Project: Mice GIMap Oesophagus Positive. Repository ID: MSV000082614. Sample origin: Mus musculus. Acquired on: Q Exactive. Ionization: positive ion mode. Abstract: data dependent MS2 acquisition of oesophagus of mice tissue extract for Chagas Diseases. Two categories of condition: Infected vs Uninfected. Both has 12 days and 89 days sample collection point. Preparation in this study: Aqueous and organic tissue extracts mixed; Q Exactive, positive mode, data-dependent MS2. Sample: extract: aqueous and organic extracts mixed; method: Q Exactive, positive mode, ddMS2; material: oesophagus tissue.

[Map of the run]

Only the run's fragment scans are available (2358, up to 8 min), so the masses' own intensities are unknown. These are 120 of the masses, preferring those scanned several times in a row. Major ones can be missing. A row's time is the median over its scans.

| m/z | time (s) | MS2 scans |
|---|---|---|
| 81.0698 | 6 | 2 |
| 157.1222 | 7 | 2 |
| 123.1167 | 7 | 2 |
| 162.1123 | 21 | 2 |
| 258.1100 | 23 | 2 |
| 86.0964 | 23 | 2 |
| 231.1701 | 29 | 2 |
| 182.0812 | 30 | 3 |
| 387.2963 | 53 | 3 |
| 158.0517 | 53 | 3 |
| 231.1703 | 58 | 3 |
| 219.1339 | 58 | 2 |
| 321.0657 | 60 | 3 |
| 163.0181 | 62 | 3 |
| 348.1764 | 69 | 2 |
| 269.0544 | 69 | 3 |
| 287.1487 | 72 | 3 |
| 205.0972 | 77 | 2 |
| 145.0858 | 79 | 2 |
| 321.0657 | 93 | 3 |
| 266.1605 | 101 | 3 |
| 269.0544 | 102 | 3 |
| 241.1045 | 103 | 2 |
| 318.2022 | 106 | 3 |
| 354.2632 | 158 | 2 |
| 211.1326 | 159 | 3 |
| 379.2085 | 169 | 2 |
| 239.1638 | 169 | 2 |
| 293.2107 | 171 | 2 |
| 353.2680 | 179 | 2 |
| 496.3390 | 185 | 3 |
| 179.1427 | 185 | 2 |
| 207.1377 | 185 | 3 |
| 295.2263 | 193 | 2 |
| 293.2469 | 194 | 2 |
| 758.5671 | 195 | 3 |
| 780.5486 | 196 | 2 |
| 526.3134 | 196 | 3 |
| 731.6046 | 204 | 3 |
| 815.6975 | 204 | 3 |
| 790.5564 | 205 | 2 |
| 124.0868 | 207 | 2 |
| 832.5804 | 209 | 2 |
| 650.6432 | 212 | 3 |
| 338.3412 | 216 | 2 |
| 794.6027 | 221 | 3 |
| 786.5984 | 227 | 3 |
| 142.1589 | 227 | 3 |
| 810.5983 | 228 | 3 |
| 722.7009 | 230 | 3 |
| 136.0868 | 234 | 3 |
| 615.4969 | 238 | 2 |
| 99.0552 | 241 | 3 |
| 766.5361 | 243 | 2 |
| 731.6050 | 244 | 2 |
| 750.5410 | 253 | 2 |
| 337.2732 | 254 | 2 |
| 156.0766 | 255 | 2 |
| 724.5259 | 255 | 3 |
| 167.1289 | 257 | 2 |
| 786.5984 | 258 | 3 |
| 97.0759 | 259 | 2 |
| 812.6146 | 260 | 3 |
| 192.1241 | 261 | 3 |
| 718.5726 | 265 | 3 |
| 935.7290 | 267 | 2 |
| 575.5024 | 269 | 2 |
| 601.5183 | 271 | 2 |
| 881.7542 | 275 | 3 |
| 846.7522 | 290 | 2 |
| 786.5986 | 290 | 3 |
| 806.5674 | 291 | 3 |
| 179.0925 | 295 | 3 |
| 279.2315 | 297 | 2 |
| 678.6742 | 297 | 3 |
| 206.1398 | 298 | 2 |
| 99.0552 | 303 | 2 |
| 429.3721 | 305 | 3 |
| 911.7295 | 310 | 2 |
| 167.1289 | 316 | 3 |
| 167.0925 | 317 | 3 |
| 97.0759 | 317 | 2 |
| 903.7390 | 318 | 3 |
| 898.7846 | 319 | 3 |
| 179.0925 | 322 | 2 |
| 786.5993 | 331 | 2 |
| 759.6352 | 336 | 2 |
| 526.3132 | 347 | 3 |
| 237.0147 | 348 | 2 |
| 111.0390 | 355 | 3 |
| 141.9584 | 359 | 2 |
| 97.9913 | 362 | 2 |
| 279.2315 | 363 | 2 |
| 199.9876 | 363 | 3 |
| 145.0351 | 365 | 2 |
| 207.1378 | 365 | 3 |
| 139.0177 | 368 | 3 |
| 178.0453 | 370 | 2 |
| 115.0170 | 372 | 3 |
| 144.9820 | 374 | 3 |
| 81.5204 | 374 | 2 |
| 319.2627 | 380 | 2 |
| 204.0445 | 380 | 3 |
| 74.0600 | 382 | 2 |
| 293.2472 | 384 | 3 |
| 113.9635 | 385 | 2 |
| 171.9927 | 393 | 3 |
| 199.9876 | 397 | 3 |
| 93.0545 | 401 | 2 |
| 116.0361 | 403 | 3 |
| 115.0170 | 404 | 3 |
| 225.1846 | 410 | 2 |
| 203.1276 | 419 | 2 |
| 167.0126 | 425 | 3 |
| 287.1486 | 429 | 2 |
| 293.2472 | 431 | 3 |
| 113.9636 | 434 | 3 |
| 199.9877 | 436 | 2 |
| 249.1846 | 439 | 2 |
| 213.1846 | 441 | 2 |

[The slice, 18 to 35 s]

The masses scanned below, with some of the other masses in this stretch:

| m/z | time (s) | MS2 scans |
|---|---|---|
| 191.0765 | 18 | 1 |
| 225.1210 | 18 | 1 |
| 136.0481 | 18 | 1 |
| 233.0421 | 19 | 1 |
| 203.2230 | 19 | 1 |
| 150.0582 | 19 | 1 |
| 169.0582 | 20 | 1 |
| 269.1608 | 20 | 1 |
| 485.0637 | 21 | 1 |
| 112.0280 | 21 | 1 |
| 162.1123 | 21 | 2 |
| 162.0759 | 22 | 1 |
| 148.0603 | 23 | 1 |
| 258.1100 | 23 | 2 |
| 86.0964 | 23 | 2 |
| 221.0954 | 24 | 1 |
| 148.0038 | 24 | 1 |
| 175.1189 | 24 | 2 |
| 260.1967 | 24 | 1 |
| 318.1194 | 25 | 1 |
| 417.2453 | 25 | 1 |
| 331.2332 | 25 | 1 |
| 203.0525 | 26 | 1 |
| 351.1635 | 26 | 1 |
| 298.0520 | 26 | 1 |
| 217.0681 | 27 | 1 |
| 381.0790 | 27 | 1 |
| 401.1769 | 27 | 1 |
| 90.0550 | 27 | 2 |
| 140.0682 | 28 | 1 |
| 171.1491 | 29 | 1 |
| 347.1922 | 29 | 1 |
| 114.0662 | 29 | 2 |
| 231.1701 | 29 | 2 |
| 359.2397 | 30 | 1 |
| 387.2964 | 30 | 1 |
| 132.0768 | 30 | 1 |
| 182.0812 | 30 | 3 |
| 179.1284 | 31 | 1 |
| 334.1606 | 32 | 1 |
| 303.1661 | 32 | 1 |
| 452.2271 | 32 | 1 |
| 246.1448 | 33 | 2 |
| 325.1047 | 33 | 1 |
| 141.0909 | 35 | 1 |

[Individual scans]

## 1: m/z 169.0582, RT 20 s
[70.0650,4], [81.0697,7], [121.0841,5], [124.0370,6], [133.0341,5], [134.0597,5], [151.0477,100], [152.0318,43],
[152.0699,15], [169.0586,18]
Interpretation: Likely Glutamine, NC(=O)CCC(N)C(=O)O (C5H10N2O3, [M+Na]+). Confidence 0.90.
Peaks: 169.0586: C5H10N2NaO3+ (precursor) | 152.0318: C5H7NNaO3+ (loss of NH3) | 151.0477: C5H8N2NaO2+ (loss of H2O) | 124.0370: C4H7NNaO2+ (loss of CH3NO) | 70.0650: C4H8N+ (loss of CH2NNaO3)
Ranked candidates for C5H10N2O3 [M+Na]+: Glutamine, NC(=O)CCC(N)C(=O)O (90%) | none of these (10%)

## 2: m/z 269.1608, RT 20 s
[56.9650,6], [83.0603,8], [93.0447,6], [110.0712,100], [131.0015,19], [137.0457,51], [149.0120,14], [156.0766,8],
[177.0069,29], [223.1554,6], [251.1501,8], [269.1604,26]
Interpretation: [M+H]+ of C12H20N4O3; a weak lead is Histidinyl-Isoleucine, CCC(C)C(NC(=O)C(N)Cc1c[nH]cn1)C(=O)O or something close to it. Confidence 0.52. Likely class: Carboxylic acids and derivatives.
Peaks: 269.1604: C12H21N4O3+ (precursor) | 251.1501: C12H19N4O2+ (loss of H2O) | 223.1554: C11H19N4O+ (loss of CH2O2) | 156.0766: C6H10N3O2+ (loss of C6H11NO) | 137.0457: C5H5N4O+ (loss of C7H16O2) | 110.0712: C5H8N3+ (loss of C7H13NO3) | 93.0447: C5H5N2+ (loss of C7H16N2O3) | 83.0603: C4H7N2+ (loss of C8H14N2O3)
Ranked candidates for C12H20N4O3 [M+H]+: Histidinyl-Isoleucine, CCC(C)C(NC(=O)C(N)Cc1c[nH]cn1)C(=O)O (8%) | Histidinyl-Leucine, CC(C)CC(NC(=O)C(N)Cc1c[nH]cn1)C(=O)O (7%) | none of these (85%)

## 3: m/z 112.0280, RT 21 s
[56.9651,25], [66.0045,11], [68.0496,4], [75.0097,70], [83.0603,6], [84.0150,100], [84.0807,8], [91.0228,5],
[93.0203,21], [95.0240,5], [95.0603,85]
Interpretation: Low-mass fragments fit 95.0240 C4H3N2O+.

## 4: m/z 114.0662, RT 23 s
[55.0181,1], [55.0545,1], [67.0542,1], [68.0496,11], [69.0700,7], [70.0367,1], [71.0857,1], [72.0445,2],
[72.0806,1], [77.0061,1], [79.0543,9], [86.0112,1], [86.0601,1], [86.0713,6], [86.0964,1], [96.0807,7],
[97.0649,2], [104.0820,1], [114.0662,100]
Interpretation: Ion formula C4H8N3O+; adduct and structure open. This scan alone may not settle the call.

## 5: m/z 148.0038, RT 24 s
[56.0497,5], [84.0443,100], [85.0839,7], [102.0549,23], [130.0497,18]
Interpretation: Ion formula C2H7NNaO3S+; adduct and structure open. This ion alone may not settle the call. Some main peaks are unassigned, so the spectrum may be mixed.

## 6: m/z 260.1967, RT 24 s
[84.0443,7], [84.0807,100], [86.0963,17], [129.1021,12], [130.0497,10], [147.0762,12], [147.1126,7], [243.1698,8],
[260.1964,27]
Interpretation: Likely formula C12H25N3O3 ([M+H]+, ion C12H26N3O3+). Confidence 0.99. Likely class: Carboxylic acids and derivatives.
Peaks: 260.1964: C12H26N3O3+ (precursor) | 243.1698: C12H23N2O3+ (loss of NH3) | 147.1126: C6H15N2O2+ (loss of C6H11NO) | 147.0762: C5H11N2O3+ (loss of C7H15N) | 130.0497: C5H8NO3+ (loss of C7H18N2) | 129.1021: C6H13N2O+ (loss of C6H13NO2) | 86.0963: C5H12N+ (loss of C7H14N2O3) | 84.0807: C5H10N+ (loss of C7H16N2O3) | 84.0443: C4H6NO+ (loss of C8H20N2O2)
Ranked candidates for C12H25N3O3 [M+H]+: Lysyl-Isoleucine, CCC(C)C(NC(=O)C(N)CCCCN)C(=O)O (9%) | isoleucyl-lysine, CCC(C)C(N)C(=O)NC(CCCCN)C(=O)O (5%) | H-Lys-Leu-OH, CC(C)CC(NC(=O)C(N)CCCCN)C(=O)O (5%) | 6-amino-2-(2-aminohexanoylamino)hexanoic acid, CCCCC(N)C(=O)NC(CCCCN)C(=O)O (3%) | none of these (78%)

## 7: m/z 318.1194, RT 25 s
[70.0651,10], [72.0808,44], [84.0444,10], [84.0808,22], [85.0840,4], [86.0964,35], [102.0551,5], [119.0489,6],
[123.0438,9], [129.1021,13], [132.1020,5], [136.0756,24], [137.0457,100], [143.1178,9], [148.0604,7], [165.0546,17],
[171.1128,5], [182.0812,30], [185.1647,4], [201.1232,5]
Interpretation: Formula candidates: C14H16N5O4+, score 0.57. Top candidate: [M+H]+ of C14H15N5O4. If C14H16N5O4+: peaks explained: 182.0812 C9H12NO3+, 165.0546 C9H9O3+, 148.0604 C5H10NO4+, 137.0457 C5H5N4O+, 136.0756 C8H10NO+, 123.0438 C7H7O2+, 119.0489 C8H7O+, 102.0551 C4H8NO2+, 84.0808 C5H10N+, 84.0444 C4H6NO+, 72.0808 C4H10N+, 70.0651 C4H8N+.

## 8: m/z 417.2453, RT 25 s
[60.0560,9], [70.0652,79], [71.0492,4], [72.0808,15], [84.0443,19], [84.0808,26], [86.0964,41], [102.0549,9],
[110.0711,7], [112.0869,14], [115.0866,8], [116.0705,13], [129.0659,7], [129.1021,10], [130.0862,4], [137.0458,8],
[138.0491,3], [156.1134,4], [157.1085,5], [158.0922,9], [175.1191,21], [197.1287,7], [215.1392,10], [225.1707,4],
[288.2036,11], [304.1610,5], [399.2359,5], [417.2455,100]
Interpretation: Likely formula C17H32N6O6 ([M+H]+, ion C17H33N6O6+). Confidence 0.98. Likely class: Polypeptides.
Peaks: 417.2455: C17H33N6O6+ (precursor) | 399.2359: C17H31N6O5+ (loss of H2O) | 304.1610: C11H22N5O5+ (loss of C6H11NO) | 288.2036: C12H26N5O3+ (loss of C5H7NO3) | 225.1707: C11H21N4O+ (loss of C6H12N2O5) | 215.1392: C10H19N2O3+ | 197.1287: C10H17N2O2+ | 175.1191: C6H15N4O2+ | 158.0922: C6H12N3O2+ | 157.1085: C6H13N4O+ | 156.1134: C7H14N3O+ | 137.0458: C5H5N4O+ | 130.0862: C6H12NO2+ | 129.1021: C6H13N2O+ | 129.0659: C5H9N2O2+ | 116.0705: C5H10NO2+ | 115.0866: C5H11N2O+ | 112.0869: C5H10N3+ | 110.0711: C5H8N3+ | 102.0549: C4H8NO2+ | 86.0964: C5H12N+ | 84.0808: C5H10N+ | 84.0443: C4H6NO+ | 72.0808: C4H10N+ | 71.0492: C4H7O+ | 70.0652: C4H8N+

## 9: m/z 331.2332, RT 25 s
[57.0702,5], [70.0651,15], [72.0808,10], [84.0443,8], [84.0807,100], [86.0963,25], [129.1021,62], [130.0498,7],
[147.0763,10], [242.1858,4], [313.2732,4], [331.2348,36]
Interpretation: [M+H]+ of C15H30N4O4; a weak lead is Lys-Ala-Leu, CC(C)CC(NC(=O)C(C)NC(=O)C(N)CCCCN)C(=O)O or something close to it. Confidence 0.52.
Peaks: 331.2348: C15H31N4O4+ (precursor) | 242.1858: C12H24N3O2+ (loss of C3H7NO2) | 147.0763: C5H11N2O3+ (loss of C10H20N2O) | 130.0498: C5H8NO3+ | 129.1021: C6H13N2O+ | 86.0963: C5H12N+ | 84.0807: C5H10N+ | 84.0443: C4H6NO+ | 72.0808: C4H10N+ | 70.0651: C4H8N+ | 57.0702: C4H9+

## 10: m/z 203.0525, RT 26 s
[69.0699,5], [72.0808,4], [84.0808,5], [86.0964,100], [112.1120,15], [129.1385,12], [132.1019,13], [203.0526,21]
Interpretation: No annotation.

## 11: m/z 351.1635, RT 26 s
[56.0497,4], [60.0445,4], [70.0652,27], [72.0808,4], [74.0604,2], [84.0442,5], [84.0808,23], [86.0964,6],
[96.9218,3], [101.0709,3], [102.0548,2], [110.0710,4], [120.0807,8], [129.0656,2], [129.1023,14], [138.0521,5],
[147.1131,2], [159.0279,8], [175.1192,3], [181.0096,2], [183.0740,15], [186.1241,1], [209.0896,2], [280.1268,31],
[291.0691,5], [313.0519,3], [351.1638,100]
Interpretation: Low-mass fragments fit 147.1131 C6H15N2O2+, 129.1023 C6H13N2O+, 129.0656 C5H9N2O2+, 120.0807 C8H10N+, 110.0710 C5H8N3+, 102.0548 C4H8NO2+, 101.0709 C4H9N2O+, 86.0964 C5H12N+, 84.0808 C5H10N+, 84.0442 C4H6NO+, 74.0604 C3H8NO+, 72.0808 C4H10N+, 70.0652 C4H8N+, 60.0445 C2H6NO+, 56.0497 C3H6N+.

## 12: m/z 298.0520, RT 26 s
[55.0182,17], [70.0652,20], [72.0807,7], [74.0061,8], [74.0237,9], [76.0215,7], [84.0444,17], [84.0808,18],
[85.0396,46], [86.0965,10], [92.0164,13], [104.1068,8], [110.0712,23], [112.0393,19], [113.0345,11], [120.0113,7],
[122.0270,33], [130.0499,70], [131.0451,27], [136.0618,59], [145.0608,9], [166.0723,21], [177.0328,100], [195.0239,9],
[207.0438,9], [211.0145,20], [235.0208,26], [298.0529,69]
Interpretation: [M+H]+ of C8H15N3O5S2; probably Cystinylglycine, NC(CSSCC(N)C(=O)NCC(=O)O)C(=O)O or a near isomer. Confidence 0.79. Likely class: Carboxylic acids and derivatives.
Peaks: 298.0529: C8H16N3O5S2+ (precursor) | 235.0208: C7H11N2O3S2+ (loss of CH5NO2) | 207.0438: C6H11N2O4S+ (loss of C2H5NOS) | 177.0328: C5H9N2O3S+ (loss of C3H7NO2S) | 166.0723: C6H16NS2+ (loss of C2N2O5) | 145.0608: C5H9N2O3+ (loss of C3H7NO2S2) | 131.0451: C4H7N2O3+ (loss of C4H9NO2S2) | 130.0499: C5H8NO3+ (loss of C3H8N2O2S2) | 122.0270: C3H8NO2S+ (loss of C5H8N2O3S) | 120.0113: C3H6NO2S+ (loss of C5H10N2O3S) | 113.0345: C4H5N2O2+ (loss of C4H11NO3S2) | 112.0393: C5H6NO2+ (loss of C3H10N2O3S2) | 110.0712: C5H8N3+ (loss of C3H8O5S2) | 104.1068: C5H14NO+ (loss of C3H2N2O4S2) | 92.0164: C2H6NOS+ | 86.0965: C5H12N+ | 85.0396: C3H5N2O+ | 84.0808: C5H10N+ | 84.0444: C4H6NO+ | 76.0215: C2H6NS+ | 74.0237: C2H4NO2+ | 74.0061: C2H4NS+ | 72.0807: C4H10N+ | 70.0652: C4H8N+ | 55.0182: C3H3O+

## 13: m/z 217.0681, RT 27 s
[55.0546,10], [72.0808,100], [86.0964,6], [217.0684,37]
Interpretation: Reads as inorganic or metal-containing ion. This scan alone may not settle the call. Confidence 0.78.

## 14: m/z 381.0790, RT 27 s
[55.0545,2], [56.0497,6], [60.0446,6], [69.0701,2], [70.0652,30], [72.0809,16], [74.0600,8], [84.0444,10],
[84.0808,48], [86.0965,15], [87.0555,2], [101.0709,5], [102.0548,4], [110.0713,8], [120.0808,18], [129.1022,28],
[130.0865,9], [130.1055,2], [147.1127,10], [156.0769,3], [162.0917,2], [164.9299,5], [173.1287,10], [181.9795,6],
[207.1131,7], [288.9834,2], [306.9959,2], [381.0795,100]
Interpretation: Reads as inorganic or metal-containing ion. This scan alone may not settle the call. Confidence 0.78.

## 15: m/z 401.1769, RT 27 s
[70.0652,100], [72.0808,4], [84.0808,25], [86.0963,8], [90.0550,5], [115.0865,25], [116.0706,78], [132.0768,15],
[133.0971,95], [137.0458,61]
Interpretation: Low-mass fragments fit 137.0458 C5H5N4O+, 133.0971 C5H13N2O2+, 116.0706 C5H10NO2+, 115.0865 C5H11N2O+, 86.0963 C5H12N+, 84.0808 C5H10N+, 70.0652 C4H8N+. Formula candidates: C15H25N6O7+, score 0.23.

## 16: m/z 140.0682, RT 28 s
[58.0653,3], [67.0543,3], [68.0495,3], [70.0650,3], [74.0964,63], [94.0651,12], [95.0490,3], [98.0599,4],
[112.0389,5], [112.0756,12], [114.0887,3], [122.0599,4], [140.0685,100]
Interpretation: Tentative composition C5H11NNaO2+.

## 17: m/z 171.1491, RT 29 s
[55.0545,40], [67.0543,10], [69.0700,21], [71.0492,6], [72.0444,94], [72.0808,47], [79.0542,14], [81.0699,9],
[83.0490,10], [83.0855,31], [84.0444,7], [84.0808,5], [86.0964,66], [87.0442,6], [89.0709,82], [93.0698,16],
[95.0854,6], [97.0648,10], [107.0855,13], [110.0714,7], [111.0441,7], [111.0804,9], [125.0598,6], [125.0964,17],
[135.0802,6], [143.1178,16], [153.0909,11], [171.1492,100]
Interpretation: Likely formula C9H18N2O ([M+H]+, ion C9H19N2O+). Confidence 0.86.
Peaks: 171.1492: C9H19N2O+ (precursor) | 143.1178: C7H15N2O+ (loss of C2H4) | 125.0964: C8H13O+ (loss of CH6N2) | 111.0804: C7H11O+ (loss of C2H8N2) | 107.0855: C8H11+ | 97.0648: C6H9O+ (loss of C3H10N2) | 95.0854: C7H11+ (loss of C2H8N2O) | 93.0698: C7H9+ | 89.0709: C3H9N2O+ (loss of C6H10) | 86.0964: C5H12N+ (loss of C4H7NO) | 84.0808: C5H10N+ (loss of C4H9NO) | 84.0444: C4H6NO+ (loss of C5H13N) | 83.0855: C6H11+ (loss of C3H8N2O) | 83.0490: C5H7O+ (loss of C4H12N2) | 81.0699: C6H9+ (loss of C3H10N2O) | 79.0542: C6H7+ | 72.0808: C4H10N+ (loss of C5H9NO) | 72.0444: C3H6NO+ (loss of C6H13N) | 71.0492: C4H7O+ (loss of C5H12N2) | 69.0700: C5H9+ (loss of C4H10N2O) | 67.0543: C5H7+ (loss of C4H12N2O) | 55.0545: C4H7+ (loss of C5H12N2O)
Ranked candidates for C9H18N2O [M+H]+: 3-Cyclohexyl-1,1-dimethylurea, CN(C)C(=O)NC1CCCCC1 (14%) | [(E)-hex-2-enyl] N,N-dimethylcarbamimidate, CCCC=CCOC(=N)N(C)C (4%) | none of these (82%)

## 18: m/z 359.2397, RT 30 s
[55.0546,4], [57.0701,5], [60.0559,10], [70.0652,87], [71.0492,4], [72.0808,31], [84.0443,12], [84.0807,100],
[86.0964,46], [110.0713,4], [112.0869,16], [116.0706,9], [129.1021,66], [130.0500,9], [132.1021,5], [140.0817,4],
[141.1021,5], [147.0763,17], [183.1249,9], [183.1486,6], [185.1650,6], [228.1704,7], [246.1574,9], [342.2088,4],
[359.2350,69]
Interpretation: Formula candidates: C15H31N6O4+, score 0.77. Top candidate: [M+H]+ of C15H30N6O4. If C15H31N6O4+: fragments: 228.1704 C11H22N3O2+, 185.1650 C10H21N2O+, 183.1486 C10H19N2O+, 147.0763 C5H11N2O3+, 141.1021 C7H13N2O+, 140.0817 C6H10N3O+, 132.1021 C6H14NO2+, 130.0500 C5H8NO3+, 129.1021 C6H13N2O+, 116.0706 C5H10NO2+, 112.0869 C5H10N3+, 110.0713 C5H8N3+, 86.0964 C5H12N+, 84.0807 C5H10N+, 84.0443 C4H6NO+, 72.0808 C4H10N+, 71.0492 C4H7O+, 70.0652 C4H8N+, 57.0701 C4H9+, 55.0546 C4H7+.

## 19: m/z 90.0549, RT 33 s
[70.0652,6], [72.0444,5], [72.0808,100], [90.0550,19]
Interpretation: Ion formula C3H8NO2+; adduct and structure open. Possibly formed in the source. Some main peaks are unassigned, so the spectrum may be mixed.

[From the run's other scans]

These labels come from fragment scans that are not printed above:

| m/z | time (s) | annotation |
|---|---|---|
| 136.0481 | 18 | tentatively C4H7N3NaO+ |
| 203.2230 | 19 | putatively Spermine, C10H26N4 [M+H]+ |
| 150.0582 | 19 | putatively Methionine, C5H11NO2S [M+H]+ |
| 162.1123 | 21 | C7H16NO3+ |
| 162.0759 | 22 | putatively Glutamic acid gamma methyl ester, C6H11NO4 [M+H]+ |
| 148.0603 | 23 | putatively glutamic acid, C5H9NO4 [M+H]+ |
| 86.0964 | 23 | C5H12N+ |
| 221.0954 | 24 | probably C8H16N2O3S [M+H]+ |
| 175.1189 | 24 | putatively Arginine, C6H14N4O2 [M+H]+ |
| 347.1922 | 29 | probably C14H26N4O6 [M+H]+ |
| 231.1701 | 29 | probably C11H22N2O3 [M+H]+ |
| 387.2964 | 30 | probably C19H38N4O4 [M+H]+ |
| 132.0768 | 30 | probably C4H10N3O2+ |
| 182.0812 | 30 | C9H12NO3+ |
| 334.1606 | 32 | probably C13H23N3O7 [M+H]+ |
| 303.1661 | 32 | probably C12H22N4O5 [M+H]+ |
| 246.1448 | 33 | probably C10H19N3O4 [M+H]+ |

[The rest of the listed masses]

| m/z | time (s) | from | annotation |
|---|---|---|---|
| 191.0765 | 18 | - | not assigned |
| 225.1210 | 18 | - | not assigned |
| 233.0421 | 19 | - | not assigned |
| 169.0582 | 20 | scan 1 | likely Glutamine, C5H10N2O3 [M+Na]+ |
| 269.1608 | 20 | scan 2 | tentatively Histidinyl-Isoleucine or an isomer, C12H20N4O3 [M+H]+ |
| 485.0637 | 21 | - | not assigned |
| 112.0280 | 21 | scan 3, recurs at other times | not assigned (perhaps background, or a peak's tail) |
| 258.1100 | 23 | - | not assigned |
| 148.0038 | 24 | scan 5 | probably C2H7NNaO3S+ (the spectrum may be mixed) |
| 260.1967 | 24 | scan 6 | probably C12H25N3O3 [M+H]+ |
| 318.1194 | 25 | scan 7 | not assigned |
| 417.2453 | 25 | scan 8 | probably C17H32N6O6 [M+H]+ |
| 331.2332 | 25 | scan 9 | tentatively Lys-Ala-Leu or an isomer, C15H30N4O4 [M+H]+ |
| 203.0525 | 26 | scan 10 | not assigned |
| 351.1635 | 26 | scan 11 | not assigned |
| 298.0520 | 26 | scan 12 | likely Cystinylglycine or an isomer, C8H15N3O5S2 [M+H]+ |
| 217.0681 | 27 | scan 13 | probably an inorganic or metal-containing ion |
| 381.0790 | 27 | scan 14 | probably an inorganic or metal-containing ion |
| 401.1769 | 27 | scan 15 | not assigned |
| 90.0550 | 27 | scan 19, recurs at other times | probably C3H8NO2+ (the spectrum may be mixed) (perhaps background, or a peak's tail) |
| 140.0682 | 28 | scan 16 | tentatively C5H11NNaO2+ |
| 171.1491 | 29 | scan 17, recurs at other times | probably C9H18N2O [M+H]+ (perhaps background, or a peak's tail) |
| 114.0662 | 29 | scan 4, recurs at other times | probably C4H8N3O+ (perhaps background, or a peak's tail) |
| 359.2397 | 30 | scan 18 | not assigned |
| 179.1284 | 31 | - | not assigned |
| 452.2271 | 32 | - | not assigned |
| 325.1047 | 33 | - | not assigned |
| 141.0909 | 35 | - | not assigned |